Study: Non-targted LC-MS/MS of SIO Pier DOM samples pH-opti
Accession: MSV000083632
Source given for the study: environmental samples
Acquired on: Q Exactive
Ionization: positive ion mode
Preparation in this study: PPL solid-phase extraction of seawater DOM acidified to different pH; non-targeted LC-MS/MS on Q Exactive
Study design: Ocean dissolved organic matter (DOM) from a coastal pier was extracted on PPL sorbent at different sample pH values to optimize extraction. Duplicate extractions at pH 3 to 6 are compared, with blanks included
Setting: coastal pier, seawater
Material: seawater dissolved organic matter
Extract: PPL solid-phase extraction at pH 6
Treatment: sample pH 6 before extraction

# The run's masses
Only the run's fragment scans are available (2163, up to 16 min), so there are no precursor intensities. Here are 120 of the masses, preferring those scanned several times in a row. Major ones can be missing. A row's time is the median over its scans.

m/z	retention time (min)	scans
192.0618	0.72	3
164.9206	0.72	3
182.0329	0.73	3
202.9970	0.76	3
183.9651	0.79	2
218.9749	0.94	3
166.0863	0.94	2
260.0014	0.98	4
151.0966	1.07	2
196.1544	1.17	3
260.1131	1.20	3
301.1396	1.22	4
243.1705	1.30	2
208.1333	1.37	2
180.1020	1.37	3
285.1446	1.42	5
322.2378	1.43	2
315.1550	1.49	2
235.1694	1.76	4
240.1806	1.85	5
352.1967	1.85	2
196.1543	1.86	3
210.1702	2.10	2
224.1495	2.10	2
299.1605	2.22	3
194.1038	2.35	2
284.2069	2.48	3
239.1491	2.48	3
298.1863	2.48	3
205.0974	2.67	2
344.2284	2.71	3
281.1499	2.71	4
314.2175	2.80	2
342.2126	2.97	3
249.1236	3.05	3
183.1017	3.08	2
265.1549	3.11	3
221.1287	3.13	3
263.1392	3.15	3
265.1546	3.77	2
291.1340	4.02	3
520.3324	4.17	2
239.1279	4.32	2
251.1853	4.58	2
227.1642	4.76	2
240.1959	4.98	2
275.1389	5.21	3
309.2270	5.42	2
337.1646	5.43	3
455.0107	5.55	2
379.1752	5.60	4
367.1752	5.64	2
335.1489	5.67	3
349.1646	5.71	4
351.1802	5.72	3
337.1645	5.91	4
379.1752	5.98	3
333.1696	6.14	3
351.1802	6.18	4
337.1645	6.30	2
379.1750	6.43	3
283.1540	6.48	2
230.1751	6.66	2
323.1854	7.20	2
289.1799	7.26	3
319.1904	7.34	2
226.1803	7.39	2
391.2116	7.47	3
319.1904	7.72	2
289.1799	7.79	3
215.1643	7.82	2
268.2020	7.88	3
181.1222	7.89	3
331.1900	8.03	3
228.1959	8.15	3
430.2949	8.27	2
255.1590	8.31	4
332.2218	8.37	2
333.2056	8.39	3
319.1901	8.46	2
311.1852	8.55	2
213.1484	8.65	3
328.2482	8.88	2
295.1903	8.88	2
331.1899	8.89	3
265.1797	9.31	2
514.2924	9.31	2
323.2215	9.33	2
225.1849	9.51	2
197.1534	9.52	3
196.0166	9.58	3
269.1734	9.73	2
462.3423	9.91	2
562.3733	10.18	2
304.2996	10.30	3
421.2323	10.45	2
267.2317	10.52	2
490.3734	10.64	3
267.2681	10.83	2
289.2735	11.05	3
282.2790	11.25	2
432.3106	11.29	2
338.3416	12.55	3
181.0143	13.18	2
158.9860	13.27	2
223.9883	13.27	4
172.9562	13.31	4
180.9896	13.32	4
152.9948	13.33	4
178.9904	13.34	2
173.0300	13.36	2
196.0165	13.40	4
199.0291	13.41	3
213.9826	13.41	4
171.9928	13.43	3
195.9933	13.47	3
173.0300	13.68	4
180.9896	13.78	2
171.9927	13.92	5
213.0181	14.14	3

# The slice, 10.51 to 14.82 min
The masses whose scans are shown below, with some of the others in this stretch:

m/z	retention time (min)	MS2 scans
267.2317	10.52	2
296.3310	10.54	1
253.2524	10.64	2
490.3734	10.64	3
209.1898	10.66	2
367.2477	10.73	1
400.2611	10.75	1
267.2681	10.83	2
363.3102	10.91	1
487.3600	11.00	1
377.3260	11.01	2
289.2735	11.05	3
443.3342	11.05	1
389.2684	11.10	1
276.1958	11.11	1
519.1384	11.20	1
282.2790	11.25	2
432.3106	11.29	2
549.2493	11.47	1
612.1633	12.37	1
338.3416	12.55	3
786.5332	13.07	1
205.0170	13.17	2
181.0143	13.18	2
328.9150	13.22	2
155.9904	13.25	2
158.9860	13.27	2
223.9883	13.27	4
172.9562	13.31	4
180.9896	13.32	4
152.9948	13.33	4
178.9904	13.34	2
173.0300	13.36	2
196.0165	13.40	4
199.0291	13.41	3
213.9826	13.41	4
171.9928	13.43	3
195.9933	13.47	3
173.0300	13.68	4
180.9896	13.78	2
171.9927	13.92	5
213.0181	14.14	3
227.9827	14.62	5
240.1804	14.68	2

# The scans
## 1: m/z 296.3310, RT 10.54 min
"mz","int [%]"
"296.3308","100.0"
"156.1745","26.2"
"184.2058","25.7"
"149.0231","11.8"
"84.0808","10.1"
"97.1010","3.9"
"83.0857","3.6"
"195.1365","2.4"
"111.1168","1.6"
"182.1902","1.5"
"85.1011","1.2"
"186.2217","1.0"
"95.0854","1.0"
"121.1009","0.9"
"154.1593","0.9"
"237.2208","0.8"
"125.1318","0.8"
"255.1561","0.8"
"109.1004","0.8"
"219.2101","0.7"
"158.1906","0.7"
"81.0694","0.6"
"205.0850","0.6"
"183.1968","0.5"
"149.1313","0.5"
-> Likely formula C20H42N ([M]+, ion C20H42N+).
Assigned peaks: 83.0857 C6H11+; 84.0808 C5H10N+; 85.1011 C6H13+; 97.1010 C7H13+; 111.1168 C8H15+; 156.1745 C10H22N+; 182.1902 C12H24N+; 184.2058 C12H26N+; 296.3308 precursor

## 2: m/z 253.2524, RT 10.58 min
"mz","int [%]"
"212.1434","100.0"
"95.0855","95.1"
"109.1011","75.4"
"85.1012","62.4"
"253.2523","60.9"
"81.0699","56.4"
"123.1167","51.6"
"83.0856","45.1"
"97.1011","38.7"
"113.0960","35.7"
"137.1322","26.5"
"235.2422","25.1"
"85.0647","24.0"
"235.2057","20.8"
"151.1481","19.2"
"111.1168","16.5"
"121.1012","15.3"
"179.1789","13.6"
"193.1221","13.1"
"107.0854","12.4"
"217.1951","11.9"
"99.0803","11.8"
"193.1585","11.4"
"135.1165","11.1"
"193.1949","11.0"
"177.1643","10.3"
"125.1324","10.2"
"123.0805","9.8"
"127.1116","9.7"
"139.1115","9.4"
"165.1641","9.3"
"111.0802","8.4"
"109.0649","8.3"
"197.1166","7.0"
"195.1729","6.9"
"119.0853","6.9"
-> Ion formula C17H33O+; adduct and structure open.
Assigned peaks: 81.0699 C6H9+; 83.0856 C6H11+; 85.0647 C5H9O+; 85.1012 C6H13+; 95.0855 C7H11+; 97.1011 C7H13+; 99.0803 C6H11O+; 107.0854 C8H11+; 109.1011 C8H13+; 111.0802 C7H11O+; 111.1168 C8H15+; 113.0960 C7H13O+; 121.1012 C9H13+; 123.1167 C9H15+; 125.1324 C9H17+; 127.1116 C8H15O+; 135.1165 C10H15+; 137.1322 C10H17+; 139.1115 C9H15O+; 151.1481 C11H19+; 165.1641 C12H21+; 179.1789 C13H23+; 193.1949 C14H25+; 235.2422 C17H31+; 253.2523 precursor
Structure candidates for C17H34O2 [M+H-H2O]+, most likely first: 18% 5-hydroxyheptadecan-2-one, CCCCCCCCCCCCC(O)CCC(C)=O; 5% 2-hydroxyheptadecan-4-one, CCCCCCCCCCCCCC(=O)CC(C)O; 77% something else

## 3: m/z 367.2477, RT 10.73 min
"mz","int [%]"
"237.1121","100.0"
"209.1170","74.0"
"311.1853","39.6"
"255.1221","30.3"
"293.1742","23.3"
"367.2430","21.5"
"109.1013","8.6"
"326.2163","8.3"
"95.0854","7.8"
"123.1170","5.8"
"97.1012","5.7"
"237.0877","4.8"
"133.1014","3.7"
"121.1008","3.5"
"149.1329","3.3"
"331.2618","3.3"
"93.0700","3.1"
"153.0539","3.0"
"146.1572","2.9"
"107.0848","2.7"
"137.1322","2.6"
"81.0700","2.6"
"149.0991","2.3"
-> Likely formula C21H34O5 ([M+H]+, ion C21H35O5+).
Assigned peaks: 95.0854 C7H11+; 97.1012 C7H13+; 109.1013 C8H13+; 123.1170 C9H15+; 209.1170 C12H17O3+; 237.1121 C13H17O4+; 255.1221 C13H19O5+; 293.1742 C17H25O4+; 311.1853 C17H27O5+

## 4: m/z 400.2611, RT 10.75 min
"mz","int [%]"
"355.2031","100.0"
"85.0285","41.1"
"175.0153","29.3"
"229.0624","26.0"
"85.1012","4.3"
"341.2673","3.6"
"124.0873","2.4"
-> Losses from the precursor: C2H7N to 355.2031. Candidate ion formulas, none certain: C21H39NO4P+, score 0.87. Top candidate: [M+H]+ of C21H38NO4P. If C21H39NO4P+: assigned product ions: 355.2031 C19H32O4P+, 229.0624 C10H14O4P+, 175.0153 C6H8O4P+, 85.1012 C6H13+. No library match.

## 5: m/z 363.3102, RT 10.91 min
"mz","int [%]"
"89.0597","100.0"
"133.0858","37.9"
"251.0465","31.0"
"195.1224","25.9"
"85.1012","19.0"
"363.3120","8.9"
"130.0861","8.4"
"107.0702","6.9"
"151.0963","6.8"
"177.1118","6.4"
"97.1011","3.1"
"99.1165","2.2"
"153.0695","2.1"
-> [M+H]+ of C20H42O5; a weak lead is 3,6,9,12-Tetraoxatetracosan-1-ol, CCCCCCCCCCCCOCCOCCOCCOCCO or something close to it.
Assigned peaks: 85.1012 C6H13+; 107.0702 C4H11O3+; 151.0963 C6H15O4+; 195.1224 C8H19O5+; 363.3120 precursor

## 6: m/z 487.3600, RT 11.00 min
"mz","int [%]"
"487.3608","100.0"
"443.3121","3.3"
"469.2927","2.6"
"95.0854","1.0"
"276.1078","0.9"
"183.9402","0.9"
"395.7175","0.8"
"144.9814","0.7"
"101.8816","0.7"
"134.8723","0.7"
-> Ion formula C25H52NaO7+; adduct and structure open. This ion alone may not settle the call.

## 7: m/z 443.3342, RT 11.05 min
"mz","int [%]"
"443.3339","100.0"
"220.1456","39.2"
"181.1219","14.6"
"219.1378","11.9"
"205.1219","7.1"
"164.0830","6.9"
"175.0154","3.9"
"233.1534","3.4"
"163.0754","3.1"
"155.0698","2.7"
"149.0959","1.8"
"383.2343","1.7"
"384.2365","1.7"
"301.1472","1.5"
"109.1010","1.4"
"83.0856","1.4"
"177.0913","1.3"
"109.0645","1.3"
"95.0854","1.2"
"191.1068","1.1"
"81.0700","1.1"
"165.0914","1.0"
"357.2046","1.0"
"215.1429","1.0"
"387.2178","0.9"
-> Tentative composition C23H48NaO6+. This ion alone may not settle the call.

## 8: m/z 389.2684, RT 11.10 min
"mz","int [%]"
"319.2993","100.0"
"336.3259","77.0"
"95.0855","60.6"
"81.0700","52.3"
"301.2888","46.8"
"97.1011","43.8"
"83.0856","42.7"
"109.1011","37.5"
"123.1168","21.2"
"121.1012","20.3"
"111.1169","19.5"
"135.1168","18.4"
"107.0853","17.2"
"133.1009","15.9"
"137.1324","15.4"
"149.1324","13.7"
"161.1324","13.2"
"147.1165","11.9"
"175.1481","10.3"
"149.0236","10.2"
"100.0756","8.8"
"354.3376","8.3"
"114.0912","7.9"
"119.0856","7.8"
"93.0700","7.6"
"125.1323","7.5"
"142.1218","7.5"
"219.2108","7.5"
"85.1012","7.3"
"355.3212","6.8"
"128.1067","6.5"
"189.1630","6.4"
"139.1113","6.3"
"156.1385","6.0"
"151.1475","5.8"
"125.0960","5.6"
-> Likely formula C24H36O4 ([M+H]+, ion C24H37O4+).
Assigned peaks: 81.0700 C6H9+; 83.0856 C6H11+; 85.1012 C6H13+; 93.0700 C7H9+; 95.0855 C7H11+; 97.1011 C7H13+; 107.0853 C8H11+; 109.1011 C8H13+; 111.1169 C8H15+; 119.0856 C9H11+; 121.1012 C9H13+; 123.1168 C9H15+; 125.0960 C8H13O+; 125.1323 C9H17+; 133.1009 C10H13+; 135.1168 C10H15+; 137.1324 C10H17+; 139.1113 C9H15O+; 147.1165 C11H15+; 149.0236 C8H5O3+; 149.1324 C11H17+; 151.1475 C11H19+; 161.1324 C12H17+; 175.1481 C13H19+; 189.1630 C14H21+; 219.2108 C16H27+; 301.2888 C22H37+

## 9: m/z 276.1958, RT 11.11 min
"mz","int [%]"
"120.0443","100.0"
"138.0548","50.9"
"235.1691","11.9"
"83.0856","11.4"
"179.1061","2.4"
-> Tentatively Menthyl anthranilate, CC1CCC(C(C)C)C(OC(=O)c2ccccc2N)C1 (C17H25NO2, [M+H]+).
Assigned peaks: 83.0856 C6H11+; 120.0443 C7H6NO+; 138.0548 C7H8NO2+; 235.1691 C15H23O2+
Structure candidates for C17H25NO2 [M+H]+, most likely first: 69% Menthyl anthranilate, CC1CCC(C(C)C)C(OC(=O)c2ccccc2N)C1; 15% Citronellyl anthranilate, CC(C)=CCCC(C)CCOC(=O)c1ccccc1N; 16% something else

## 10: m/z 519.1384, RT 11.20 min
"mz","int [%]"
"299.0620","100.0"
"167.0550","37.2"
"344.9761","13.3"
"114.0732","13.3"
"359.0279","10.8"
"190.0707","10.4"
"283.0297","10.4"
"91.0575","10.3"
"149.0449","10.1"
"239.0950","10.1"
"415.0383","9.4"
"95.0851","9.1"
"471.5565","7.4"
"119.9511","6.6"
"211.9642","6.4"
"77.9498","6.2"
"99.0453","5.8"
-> Likely siloxane background ion.

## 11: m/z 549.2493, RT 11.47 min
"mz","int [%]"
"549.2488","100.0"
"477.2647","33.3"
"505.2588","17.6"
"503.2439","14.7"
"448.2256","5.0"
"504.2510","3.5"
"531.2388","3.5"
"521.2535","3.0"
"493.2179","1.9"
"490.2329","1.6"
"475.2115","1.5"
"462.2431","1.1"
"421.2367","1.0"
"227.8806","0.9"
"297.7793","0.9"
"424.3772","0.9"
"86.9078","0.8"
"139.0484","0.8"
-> [M+H]+ of C33H32N4O4; a weak lead is C=Cc1c(C)c2cc3nc4c5c6nc(cc7[nH]c(cc1[nH]2)c(C)c7CC)C(C)=C6C(=O)OC5(O)C(=O)CCC4C3C or something close to it.
Assigned peaks: 448.2256 C31H30NO2+; 475.2115 C30H27N4O2+; 477.2647 C31H33N4O+; 503.2439 C32H31N4O2+; 504.2510 C32H32N4O2+•; 505.2588 C32H33N4O2+; 521.2535 C32H33N4O3+; 531.2388 C33H31N4O3+; 549.2488 precursor
Structure candidates for C33H32N4O4 [M+H]+, most likely first: 35% C=Cc1c(C)c2cc3nc4c5c6nc(cc7[nH]c(cc1[nH]2)c(C)c7CC)C(C)=C6C(=O)OC5(O)C(=O)CCC4C3C; 4% C=CC1=C(C)c2cc3[nH]c(c4c5[nH]c(cc6nc(cc1n2)C(C)=C6CC)c(C)c5C(=O)OC4=O)C(CCC=O)C3C (in silico); 61% something else

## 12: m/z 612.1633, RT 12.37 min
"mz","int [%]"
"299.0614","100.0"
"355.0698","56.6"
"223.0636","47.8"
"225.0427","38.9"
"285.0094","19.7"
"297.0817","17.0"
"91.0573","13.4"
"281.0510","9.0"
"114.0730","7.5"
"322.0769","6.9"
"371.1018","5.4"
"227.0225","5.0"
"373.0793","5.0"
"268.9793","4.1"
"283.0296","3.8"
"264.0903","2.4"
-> Likely siloxane background ion.

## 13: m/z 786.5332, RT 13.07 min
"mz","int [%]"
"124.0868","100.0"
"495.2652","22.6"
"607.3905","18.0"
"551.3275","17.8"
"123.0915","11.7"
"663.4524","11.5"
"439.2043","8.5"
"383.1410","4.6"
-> By mass alone: 124.0868 C6H10N3+, 123.0915 C7H11N2+. Formula: undetermined. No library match.

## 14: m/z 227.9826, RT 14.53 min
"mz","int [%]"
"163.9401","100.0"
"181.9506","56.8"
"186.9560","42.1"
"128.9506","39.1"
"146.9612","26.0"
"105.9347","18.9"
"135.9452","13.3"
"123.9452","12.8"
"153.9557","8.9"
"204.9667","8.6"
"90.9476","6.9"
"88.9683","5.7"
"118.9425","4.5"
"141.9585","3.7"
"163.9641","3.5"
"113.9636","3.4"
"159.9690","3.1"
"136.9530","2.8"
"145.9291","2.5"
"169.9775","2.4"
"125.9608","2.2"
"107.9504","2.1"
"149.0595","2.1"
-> Likely inorganic or metal-containing ion.

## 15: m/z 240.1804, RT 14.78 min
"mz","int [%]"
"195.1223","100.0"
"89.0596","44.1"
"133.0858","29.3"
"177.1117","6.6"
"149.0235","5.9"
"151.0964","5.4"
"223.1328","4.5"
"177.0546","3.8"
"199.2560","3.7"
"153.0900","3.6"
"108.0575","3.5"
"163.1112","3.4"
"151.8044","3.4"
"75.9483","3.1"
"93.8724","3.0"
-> [M+NH4]+ of C10H22O5; a weak lead is 3,6,9,12-Tetraoxatetradecan-1-ol, CCOCCOCCOCCOCCO or something close to it.
Assigned peaks: 89.0596 C4H9O2+; 151.0964 C6H15O4+; 177.1117 C8H17O4+; 195.1223 C8H19O5+
Structure candidates for C10H22O5 [M+NH4]+, most likely first: 41% 3,6,9,12-Tetraoxatetradecan-1-ol, CCOCCOCCOCCOCCO; 59% something else

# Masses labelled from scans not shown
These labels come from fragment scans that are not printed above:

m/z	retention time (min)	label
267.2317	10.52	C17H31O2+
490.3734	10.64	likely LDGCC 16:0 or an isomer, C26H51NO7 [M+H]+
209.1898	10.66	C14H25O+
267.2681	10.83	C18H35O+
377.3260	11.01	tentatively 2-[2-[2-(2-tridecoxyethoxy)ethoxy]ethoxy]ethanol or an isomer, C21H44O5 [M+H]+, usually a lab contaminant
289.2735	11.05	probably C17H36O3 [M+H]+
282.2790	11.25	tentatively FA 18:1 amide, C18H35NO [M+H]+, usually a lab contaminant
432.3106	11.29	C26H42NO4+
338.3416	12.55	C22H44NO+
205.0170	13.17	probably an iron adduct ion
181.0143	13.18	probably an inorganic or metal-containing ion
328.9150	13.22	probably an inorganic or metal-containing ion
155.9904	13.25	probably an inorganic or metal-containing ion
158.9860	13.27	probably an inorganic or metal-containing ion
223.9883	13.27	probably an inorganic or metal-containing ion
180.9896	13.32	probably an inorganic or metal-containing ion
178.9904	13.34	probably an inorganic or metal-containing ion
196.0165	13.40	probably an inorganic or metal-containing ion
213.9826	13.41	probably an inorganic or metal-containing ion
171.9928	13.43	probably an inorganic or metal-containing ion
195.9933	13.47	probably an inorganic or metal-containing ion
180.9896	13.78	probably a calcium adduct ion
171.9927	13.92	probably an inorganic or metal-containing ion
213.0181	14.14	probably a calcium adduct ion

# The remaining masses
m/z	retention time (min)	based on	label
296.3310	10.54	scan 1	probably C20H42N [M]+
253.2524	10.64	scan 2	C17H33O+
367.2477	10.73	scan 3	probably C21H34O5 [M+H]+
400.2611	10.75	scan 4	unlabelled
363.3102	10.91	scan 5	tentatively 3,6,9,12-Tetraoxatetracosan-1-ol or an isomer, C20H42O5 [M+H]+, usually a lab contaminant
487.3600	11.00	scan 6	probably C25H52NaO7+
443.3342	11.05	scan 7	tentatively C23H48NaO6+
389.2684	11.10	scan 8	probably C24H36O4 [M+H]+
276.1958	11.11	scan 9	tentatively Menthyl anthranilate, C17H25NO2 [M+H]+
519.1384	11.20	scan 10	probably a siloxane background ion
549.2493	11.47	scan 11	tentatively C=Cc1c(C)c2cc3nc4c5c6nc(cc7[nH]c(cc1[nH]2)c(C)c7CC)C(C)=C6C(=O)OC5(O)C(=O)CCC4C3C or an isomer, C33H32N4O4 [M+H]+
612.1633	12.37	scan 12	probably a siloxane background ion
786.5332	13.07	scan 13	unlabelled
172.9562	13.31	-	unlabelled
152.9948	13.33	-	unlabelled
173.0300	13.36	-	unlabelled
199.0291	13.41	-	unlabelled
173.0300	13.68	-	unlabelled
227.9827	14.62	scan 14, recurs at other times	probably an inorganic or metal-containing ion (perhaps background, or a peak's tail)
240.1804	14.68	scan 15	tentatively 3,6,9,12-Tetraoxatetradecan-1-ol or an isomer, C10H22O5 [M+NH4]+, usually a lab contaminant